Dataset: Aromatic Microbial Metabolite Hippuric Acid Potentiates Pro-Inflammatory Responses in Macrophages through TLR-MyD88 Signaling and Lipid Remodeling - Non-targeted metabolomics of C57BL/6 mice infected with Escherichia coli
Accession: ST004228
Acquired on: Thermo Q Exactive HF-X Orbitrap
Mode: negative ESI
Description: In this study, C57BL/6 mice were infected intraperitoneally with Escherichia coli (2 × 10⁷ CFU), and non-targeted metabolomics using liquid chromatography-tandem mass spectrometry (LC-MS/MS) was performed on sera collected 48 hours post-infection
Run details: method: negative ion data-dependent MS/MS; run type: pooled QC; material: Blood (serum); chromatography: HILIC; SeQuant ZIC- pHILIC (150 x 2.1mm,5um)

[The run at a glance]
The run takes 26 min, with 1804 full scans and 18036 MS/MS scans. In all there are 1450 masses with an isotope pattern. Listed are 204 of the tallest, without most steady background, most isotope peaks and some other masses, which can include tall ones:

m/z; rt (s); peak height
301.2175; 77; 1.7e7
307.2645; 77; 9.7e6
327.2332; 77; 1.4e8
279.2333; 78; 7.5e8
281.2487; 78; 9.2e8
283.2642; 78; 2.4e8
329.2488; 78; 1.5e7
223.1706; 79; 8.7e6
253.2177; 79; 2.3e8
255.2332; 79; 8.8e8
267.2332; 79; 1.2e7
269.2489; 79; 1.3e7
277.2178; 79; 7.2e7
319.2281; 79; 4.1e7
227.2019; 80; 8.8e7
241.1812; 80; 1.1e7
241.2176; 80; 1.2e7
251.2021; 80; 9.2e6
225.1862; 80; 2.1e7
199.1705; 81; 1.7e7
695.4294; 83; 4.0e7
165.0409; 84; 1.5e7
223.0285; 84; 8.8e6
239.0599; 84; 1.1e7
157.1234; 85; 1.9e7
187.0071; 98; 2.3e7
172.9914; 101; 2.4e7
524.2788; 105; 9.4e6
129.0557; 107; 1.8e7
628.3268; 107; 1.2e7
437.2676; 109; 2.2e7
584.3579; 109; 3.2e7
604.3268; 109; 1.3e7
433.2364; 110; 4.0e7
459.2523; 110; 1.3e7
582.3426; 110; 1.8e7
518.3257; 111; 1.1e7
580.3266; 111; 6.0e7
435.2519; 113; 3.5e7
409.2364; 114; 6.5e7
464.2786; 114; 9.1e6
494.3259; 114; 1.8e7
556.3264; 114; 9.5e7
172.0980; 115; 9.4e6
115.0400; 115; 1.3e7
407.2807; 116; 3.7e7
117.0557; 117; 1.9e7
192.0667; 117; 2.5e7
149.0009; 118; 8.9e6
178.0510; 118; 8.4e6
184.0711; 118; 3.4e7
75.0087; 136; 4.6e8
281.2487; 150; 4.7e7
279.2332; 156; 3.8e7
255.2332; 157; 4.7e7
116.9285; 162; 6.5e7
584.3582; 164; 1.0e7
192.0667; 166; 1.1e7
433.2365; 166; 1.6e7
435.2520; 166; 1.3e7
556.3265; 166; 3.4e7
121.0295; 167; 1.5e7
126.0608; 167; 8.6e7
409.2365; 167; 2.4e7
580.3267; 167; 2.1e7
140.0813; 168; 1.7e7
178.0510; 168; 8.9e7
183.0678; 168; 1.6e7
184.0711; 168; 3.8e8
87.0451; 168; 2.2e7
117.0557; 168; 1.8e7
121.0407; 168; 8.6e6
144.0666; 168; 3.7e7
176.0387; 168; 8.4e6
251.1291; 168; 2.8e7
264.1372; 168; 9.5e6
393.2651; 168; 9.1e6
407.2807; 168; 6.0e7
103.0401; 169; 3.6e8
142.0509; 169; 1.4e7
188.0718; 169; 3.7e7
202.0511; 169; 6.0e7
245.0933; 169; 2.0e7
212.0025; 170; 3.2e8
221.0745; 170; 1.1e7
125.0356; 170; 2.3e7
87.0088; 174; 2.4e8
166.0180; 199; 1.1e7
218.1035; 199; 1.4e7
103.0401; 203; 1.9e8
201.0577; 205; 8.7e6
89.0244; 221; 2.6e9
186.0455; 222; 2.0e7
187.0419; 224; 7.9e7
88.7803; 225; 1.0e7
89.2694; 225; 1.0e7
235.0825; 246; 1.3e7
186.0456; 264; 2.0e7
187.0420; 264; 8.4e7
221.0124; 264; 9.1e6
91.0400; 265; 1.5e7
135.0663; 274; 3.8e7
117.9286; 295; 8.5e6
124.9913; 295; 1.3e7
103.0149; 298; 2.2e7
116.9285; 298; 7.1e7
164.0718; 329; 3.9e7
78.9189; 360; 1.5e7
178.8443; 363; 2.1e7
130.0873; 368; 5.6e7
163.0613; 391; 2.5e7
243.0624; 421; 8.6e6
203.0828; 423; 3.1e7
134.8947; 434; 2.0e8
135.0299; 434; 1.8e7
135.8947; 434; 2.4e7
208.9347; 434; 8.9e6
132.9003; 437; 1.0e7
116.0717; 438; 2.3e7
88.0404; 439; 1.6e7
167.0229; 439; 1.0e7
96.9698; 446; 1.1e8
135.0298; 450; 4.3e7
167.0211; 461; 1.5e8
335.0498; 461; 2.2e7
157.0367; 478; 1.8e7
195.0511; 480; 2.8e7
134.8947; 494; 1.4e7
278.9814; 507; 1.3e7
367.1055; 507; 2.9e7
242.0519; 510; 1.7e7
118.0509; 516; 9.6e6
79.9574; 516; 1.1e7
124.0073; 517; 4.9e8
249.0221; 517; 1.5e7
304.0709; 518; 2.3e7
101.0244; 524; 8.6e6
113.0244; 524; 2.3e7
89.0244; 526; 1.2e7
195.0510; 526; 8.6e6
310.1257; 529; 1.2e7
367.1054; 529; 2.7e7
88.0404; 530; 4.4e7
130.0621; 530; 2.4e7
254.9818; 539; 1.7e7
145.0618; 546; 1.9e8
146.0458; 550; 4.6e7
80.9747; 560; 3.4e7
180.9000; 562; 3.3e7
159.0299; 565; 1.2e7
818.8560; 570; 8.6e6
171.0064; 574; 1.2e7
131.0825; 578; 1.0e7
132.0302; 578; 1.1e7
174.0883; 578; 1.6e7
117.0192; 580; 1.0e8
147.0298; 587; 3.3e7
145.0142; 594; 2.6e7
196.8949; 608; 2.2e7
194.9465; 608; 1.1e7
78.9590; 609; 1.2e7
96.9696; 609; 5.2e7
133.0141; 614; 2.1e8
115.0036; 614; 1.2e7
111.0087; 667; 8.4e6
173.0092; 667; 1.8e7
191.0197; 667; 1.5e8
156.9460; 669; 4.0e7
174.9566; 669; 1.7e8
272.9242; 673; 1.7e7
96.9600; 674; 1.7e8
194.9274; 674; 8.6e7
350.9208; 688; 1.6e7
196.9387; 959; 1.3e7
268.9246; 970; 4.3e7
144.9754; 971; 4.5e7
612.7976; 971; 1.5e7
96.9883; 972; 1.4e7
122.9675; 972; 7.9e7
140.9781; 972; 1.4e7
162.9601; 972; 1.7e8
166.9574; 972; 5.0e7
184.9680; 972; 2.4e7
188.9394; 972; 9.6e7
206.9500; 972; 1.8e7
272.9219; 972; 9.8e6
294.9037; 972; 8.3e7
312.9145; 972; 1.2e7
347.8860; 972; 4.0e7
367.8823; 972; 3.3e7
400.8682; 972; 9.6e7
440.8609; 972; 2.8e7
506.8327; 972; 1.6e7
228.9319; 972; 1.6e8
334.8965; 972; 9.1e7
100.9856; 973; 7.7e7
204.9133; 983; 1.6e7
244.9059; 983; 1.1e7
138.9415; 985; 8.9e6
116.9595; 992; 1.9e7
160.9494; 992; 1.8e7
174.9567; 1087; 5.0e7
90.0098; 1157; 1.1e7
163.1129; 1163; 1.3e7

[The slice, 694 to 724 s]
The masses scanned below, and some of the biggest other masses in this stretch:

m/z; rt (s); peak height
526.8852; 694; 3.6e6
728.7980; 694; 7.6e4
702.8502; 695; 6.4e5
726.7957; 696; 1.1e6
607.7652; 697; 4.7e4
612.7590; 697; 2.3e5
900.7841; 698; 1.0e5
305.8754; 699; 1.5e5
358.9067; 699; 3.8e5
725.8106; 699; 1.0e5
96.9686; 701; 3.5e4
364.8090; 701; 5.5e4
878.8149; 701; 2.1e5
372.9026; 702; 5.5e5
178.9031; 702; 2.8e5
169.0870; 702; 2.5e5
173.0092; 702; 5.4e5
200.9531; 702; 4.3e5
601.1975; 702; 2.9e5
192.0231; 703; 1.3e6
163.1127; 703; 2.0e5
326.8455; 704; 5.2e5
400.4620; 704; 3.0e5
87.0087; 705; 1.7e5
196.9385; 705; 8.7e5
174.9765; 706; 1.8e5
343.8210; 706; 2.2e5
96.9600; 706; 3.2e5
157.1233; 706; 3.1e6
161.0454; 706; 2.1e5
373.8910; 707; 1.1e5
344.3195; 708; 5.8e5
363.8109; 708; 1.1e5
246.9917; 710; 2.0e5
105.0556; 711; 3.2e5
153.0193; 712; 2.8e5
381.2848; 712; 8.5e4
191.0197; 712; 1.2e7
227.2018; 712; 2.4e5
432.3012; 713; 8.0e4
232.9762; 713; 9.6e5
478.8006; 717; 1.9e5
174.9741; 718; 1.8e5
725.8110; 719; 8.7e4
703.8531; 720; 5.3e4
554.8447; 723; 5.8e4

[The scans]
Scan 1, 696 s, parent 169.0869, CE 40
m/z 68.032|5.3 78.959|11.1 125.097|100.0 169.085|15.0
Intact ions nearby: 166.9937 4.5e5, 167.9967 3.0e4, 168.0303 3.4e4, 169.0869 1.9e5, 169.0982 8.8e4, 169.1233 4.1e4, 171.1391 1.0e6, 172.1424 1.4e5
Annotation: Likely formula C9H14O3 ([M-H]-, ion C9H13O3-).
Peak formulas, by exact mass:
- 169.085 precursor
- 125.097 C8H13O- loss of CO2

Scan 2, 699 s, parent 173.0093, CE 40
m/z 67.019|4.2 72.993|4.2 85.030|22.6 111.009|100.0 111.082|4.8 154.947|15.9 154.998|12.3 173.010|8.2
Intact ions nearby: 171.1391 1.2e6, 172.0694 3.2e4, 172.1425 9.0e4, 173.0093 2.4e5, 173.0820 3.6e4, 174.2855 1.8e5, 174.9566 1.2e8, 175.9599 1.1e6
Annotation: Likely formula C6H6O6 ([M-H]-, ion C6H5O6-).
Peak formulas, by exact mass:
- 173.010 precursor
- 111.009 C5H3O3- loss of CH2O3
- 85.030 C4H5O2- loss of C2O4
- 72.993 C2HO3-
- 67.019 C4H3O-

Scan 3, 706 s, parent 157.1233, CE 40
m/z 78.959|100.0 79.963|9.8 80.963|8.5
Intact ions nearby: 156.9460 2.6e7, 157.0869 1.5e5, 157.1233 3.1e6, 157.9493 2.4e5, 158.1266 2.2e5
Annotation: Tentative composition C9H17O2-. Some main peaks are unassigned, so the spectrum may be mixed. The spectrum may be mixed.

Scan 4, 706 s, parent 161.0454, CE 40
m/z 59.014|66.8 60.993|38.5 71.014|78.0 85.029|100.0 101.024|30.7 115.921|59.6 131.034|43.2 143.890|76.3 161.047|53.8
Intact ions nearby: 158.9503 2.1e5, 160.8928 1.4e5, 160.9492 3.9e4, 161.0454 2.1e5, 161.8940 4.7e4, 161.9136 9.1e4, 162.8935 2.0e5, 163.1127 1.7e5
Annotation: Composition C6H9O5-; not identified further.
Peak formulas, by exact mass:
- 161.047 precursor
- 101.024 C4H5O3- loss of C2H4O2
- 85.029 C4H5O2- loss of C2H4O3
- 71.014 C3H3O2- loss of C3H6O3
- 60.993 CHO3-
- 59.014 C2H3O2-

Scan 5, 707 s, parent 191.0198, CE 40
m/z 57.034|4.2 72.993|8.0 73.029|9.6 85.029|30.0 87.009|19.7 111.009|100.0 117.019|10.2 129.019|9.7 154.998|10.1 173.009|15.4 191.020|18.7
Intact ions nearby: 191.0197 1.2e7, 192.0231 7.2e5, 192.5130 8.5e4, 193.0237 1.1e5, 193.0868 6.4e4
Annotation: Tentatively Citric acid, O=C(O)CC(O)(CC(=O)O)C(=O)O (C6H8O7, [M-H]-).
Peak formulas, by exact mass:
- 191.020 precursor
- 173.009 C6H5O6- loss of H2O
- 129.019 C5H5O4- loss of CH2O3
- 117.019 C4H5O4- loss of C2H2O3
- 111.009 C5H3O3- loss of CH4O4
- 87.009 C3H3O3-
- 85.029 C4H5O2-
- 73.029 C3H5O2-
- 72.993 C2HO3-
- 57.034 C3H5O-
Ranked candidates for C6H8O7 [M-H]-:
- Citric acid, O=C(O)CC(O)(CC(=O)O)C(=O)O, p=64%
- other, p=36%

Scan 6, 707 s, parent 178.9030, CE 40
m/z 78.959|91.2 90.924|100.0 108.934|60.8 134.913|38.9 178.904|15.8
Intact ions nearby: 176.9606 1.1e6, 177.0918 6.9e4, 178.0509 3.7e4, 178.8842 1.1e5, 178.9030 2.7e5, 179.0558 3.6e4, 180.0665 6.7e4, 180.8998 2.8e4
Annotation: Likely inorganic or metal-containing ion.

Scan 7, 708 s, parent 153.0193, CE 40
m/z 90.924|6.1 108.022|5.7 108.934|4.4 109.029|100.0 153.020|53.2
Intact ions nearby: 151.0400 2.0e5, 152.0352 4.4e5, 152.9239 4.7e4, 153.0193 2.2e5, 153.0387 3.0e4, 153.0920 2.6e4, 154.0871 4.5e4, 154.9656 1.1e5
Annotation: Likely formula C7H6O4 ([M-H]-, ion C7H5O4-).
Peak formulas, by exact mass:
- 153.020 precursor
- 109.029 C6H5O2- loss of CO2
Ranked candidates for C7H6O4 [M-H]-:
- 2,5-dihydroxybenzoic acid, O=C(O)c1cc(O)ccc1O, p=16%
- 4-hydroxy-6-oxocyclohexa-2,4-diene-1-carboxylic acid, O=C(O)C1C=CC(O)=CC1=O, p=14%
- 2,3-Dihydroxybenzoic acid, O=C(O)c1cccc(O)c1O, p=4%
- other, p=66%

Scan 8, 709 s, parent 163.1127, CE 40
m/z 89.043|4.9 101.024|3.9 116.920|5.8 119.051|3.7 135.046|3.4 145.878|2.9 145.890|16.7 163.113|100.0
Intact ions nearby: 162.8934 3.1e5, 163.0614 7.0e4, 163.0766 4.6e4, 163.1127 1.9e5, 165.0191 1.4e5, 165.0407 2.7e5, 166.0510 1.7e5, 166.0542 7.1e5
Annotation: Likely formula C11H16O ([M-H]-, ion C11H15O-). The spectrum may be mixed.

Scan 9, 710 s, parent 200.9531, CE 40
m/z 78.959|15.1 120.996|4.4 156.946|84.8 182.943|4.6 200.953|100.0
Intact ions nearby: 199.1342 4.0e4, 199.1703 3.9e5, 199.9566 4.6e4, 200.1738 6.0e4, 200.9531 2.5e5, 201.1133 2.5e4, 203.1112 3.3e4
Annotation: Likely inorganic or metal-containing ion. This scan alone may not settle the call.

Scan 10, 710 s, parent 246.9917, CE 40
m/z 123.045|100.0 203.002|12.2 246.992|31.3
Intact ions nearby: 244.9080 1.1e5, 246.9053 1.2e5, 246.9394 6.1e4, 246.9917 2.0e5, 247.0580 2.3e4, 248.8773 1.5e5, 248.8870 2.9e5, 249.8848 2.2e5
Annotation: Likely formula C8H8O7S ([M-H]-, ion C8H7O7S-). Likely class: Organic sulfuric acids and derivatives.
Peak formulas, by exact mass:
- 246.992 precursor
- 203.002 C7H7O5S- loss of CO2
- 123.045 C7H7O2-
Ranked candidates for C8H8O7S [M-H]-:
- 2-[4-hydroxy-3-(sulfooxy)phenyl]acetic acid, O=C(O)Cc1ccc(O)c(OS(=O)(=O)O)c1, p=12%
- Sulfonyloxydihydroxyphenylacetic acid, O=C(O)Cc1ccc(OS(=O)(=O)O)c(O)c1, p=9%
- other, p=79%

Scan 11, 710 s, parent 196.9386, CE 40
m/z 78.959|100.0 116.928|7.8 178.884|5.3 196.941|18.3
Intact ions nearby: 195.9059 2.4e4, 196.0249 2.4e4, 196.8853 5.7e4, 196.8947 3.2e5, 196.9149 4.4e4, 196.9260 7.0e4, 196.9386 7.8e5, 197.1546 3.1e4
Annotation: Likely Medronic acid, O=P(O)(O)CP(=O)(O)O (CH6O6P2, [M+Na-2H]-). This ion alone may not settle the call.
Peak formulas, by exact mass:
- 196.941 precursor
- 78.959 O3P- metaphosphate

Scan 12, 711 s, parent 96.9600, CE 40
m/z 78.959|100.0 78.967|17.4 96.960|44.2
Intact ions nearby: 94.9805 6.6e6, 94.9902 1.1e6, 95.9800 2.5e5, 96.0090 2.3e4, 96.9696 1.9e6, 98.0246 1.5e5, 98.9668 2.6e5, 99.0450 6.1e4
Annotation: Likely inorganic or metal-containing ion. This scan alone may not settle the call. The spectrum may be mixed.

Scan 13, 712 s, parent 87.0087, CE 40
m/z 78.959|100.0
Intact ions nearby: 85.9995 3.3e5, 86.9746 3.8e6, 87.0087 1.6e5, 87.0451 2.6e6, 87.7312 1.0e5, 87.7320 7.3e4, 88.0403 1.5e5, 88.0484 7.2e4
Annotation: Tentative composition C3H3O3-. Some main peaks are unassigned, so the spectrum may be mixed. The spectrum may be mixed.

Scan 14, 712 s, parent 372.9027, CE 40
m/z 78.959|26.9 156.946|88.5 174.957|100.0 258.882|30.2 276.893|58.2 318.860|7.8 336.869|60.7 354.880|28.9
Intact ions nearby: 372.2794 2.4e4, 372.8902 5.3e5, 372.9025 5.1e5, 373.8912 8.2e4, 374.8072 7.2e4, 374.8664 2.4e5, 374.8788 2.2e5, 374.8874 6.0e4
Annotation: Likely inorganic or metal-containing ion. The spectrum may be mixed.

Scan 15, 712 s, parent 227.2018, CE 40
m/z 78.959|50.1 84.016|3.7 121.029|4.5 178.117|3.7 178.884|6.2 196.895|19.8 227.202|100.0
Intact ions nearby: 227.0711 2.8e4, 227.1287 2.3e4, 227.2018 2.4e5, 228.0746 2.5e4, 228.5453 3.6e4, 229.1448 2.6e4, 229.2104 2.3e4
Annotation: Tentative composition C14H27O2-.

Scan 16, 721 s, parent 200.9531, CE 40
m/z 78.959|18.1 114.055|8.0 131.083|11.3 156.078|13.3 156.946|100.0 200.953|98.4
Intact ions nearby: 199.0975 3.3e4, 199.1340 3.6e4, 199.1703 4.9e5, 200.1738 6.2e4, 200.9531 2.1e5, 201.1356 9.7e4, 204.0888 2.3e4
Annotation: Likely inorganic or metal-containing ion.

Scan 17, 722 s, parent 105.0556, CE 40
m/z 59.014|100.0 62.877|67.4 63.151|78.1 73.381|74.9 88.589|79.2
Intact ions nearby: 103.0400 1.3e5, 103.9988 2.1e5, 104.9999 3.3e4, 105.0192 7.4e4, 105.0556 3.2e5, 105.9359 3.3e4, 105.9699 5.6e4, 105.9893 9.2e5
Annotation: Tentative composition C4H9O3-. This ion alone may not settle the call. Some main peaks are unassigned, so the spectrum may be mixed.

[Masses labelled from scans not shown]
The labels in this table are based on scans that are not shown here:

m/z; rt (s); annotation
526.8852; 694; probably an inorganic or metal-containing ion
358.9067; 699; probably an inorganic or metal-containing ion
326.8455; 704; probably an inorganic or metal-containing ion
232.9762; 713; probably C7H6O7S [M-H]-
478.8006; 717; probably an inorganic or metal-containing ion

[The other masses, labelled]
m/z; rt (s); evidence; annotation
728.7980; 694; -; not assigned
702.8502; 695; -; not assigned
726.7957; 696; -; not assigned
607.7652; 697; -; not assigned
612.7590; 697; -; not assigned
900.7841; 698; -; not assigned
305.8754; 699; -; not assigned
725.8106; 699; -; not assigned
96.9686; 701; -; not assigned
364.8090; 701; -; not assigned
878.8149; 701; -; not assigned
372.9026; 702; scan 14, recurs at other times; probably an inorganic or metal-containing ion (perhaps background, or a peak's tail)
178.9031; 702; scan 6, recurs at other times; probably an inorganic or metal-containing ion (perhaps background, or a peak's tail)
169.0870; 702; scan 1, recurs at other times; probably C9H14O3 [M-H]- (perhaps background, or a peak's tail)
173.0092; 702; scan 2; probably C6H6O6 [M-H]-
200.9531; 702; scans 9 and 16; probably an inorganic or metal-containing ion
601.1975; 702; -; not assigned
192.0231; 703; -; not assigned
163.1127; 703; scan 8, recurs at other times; probably C11H16O [M-H]- (the spectrum may be mixed) (perhaps background, or a peak's tail)
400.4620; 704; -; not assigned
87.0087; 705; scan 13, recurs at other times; tentatively C3H3O3- (the spectrum may be mixed) (perhaps background, or a peak's tail)
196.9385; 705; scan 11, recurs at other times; likely Medronic acid, CH6O6P2 [M+Na-2H]- (perhaps background, or a peak's tail)
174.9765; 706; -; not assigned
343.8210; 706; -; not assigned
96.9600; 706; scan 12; probably an inorganic or metal-containing ion
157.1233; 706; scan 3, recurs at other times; tentatively C9H17O2- (the spectrum may be mixed) (perhaps background, or a peak's tail)
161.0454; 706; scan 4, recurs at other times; C6H9O5- (perhaps background, or a peak's tail)
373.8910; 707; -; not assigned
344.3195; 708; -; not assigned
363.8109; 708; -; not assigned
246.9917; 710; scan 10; probably C8H8O7S [M-H]-
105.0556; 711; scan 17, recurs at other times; tentatively C4H9O3- (the spectrum may be mixed) (perhaps background, or a peak's tail)
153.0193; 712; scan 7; probably C7H6O4 [M-H]-
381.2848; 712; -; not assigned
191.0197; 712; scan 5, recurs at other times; tentatively Citric acid, C6H8O7 [M-H]- (perhaps background, or a peak's tail)
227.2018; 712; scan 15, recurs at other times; tentatively C14H27O2- (perhaps background, or a peak's tail)
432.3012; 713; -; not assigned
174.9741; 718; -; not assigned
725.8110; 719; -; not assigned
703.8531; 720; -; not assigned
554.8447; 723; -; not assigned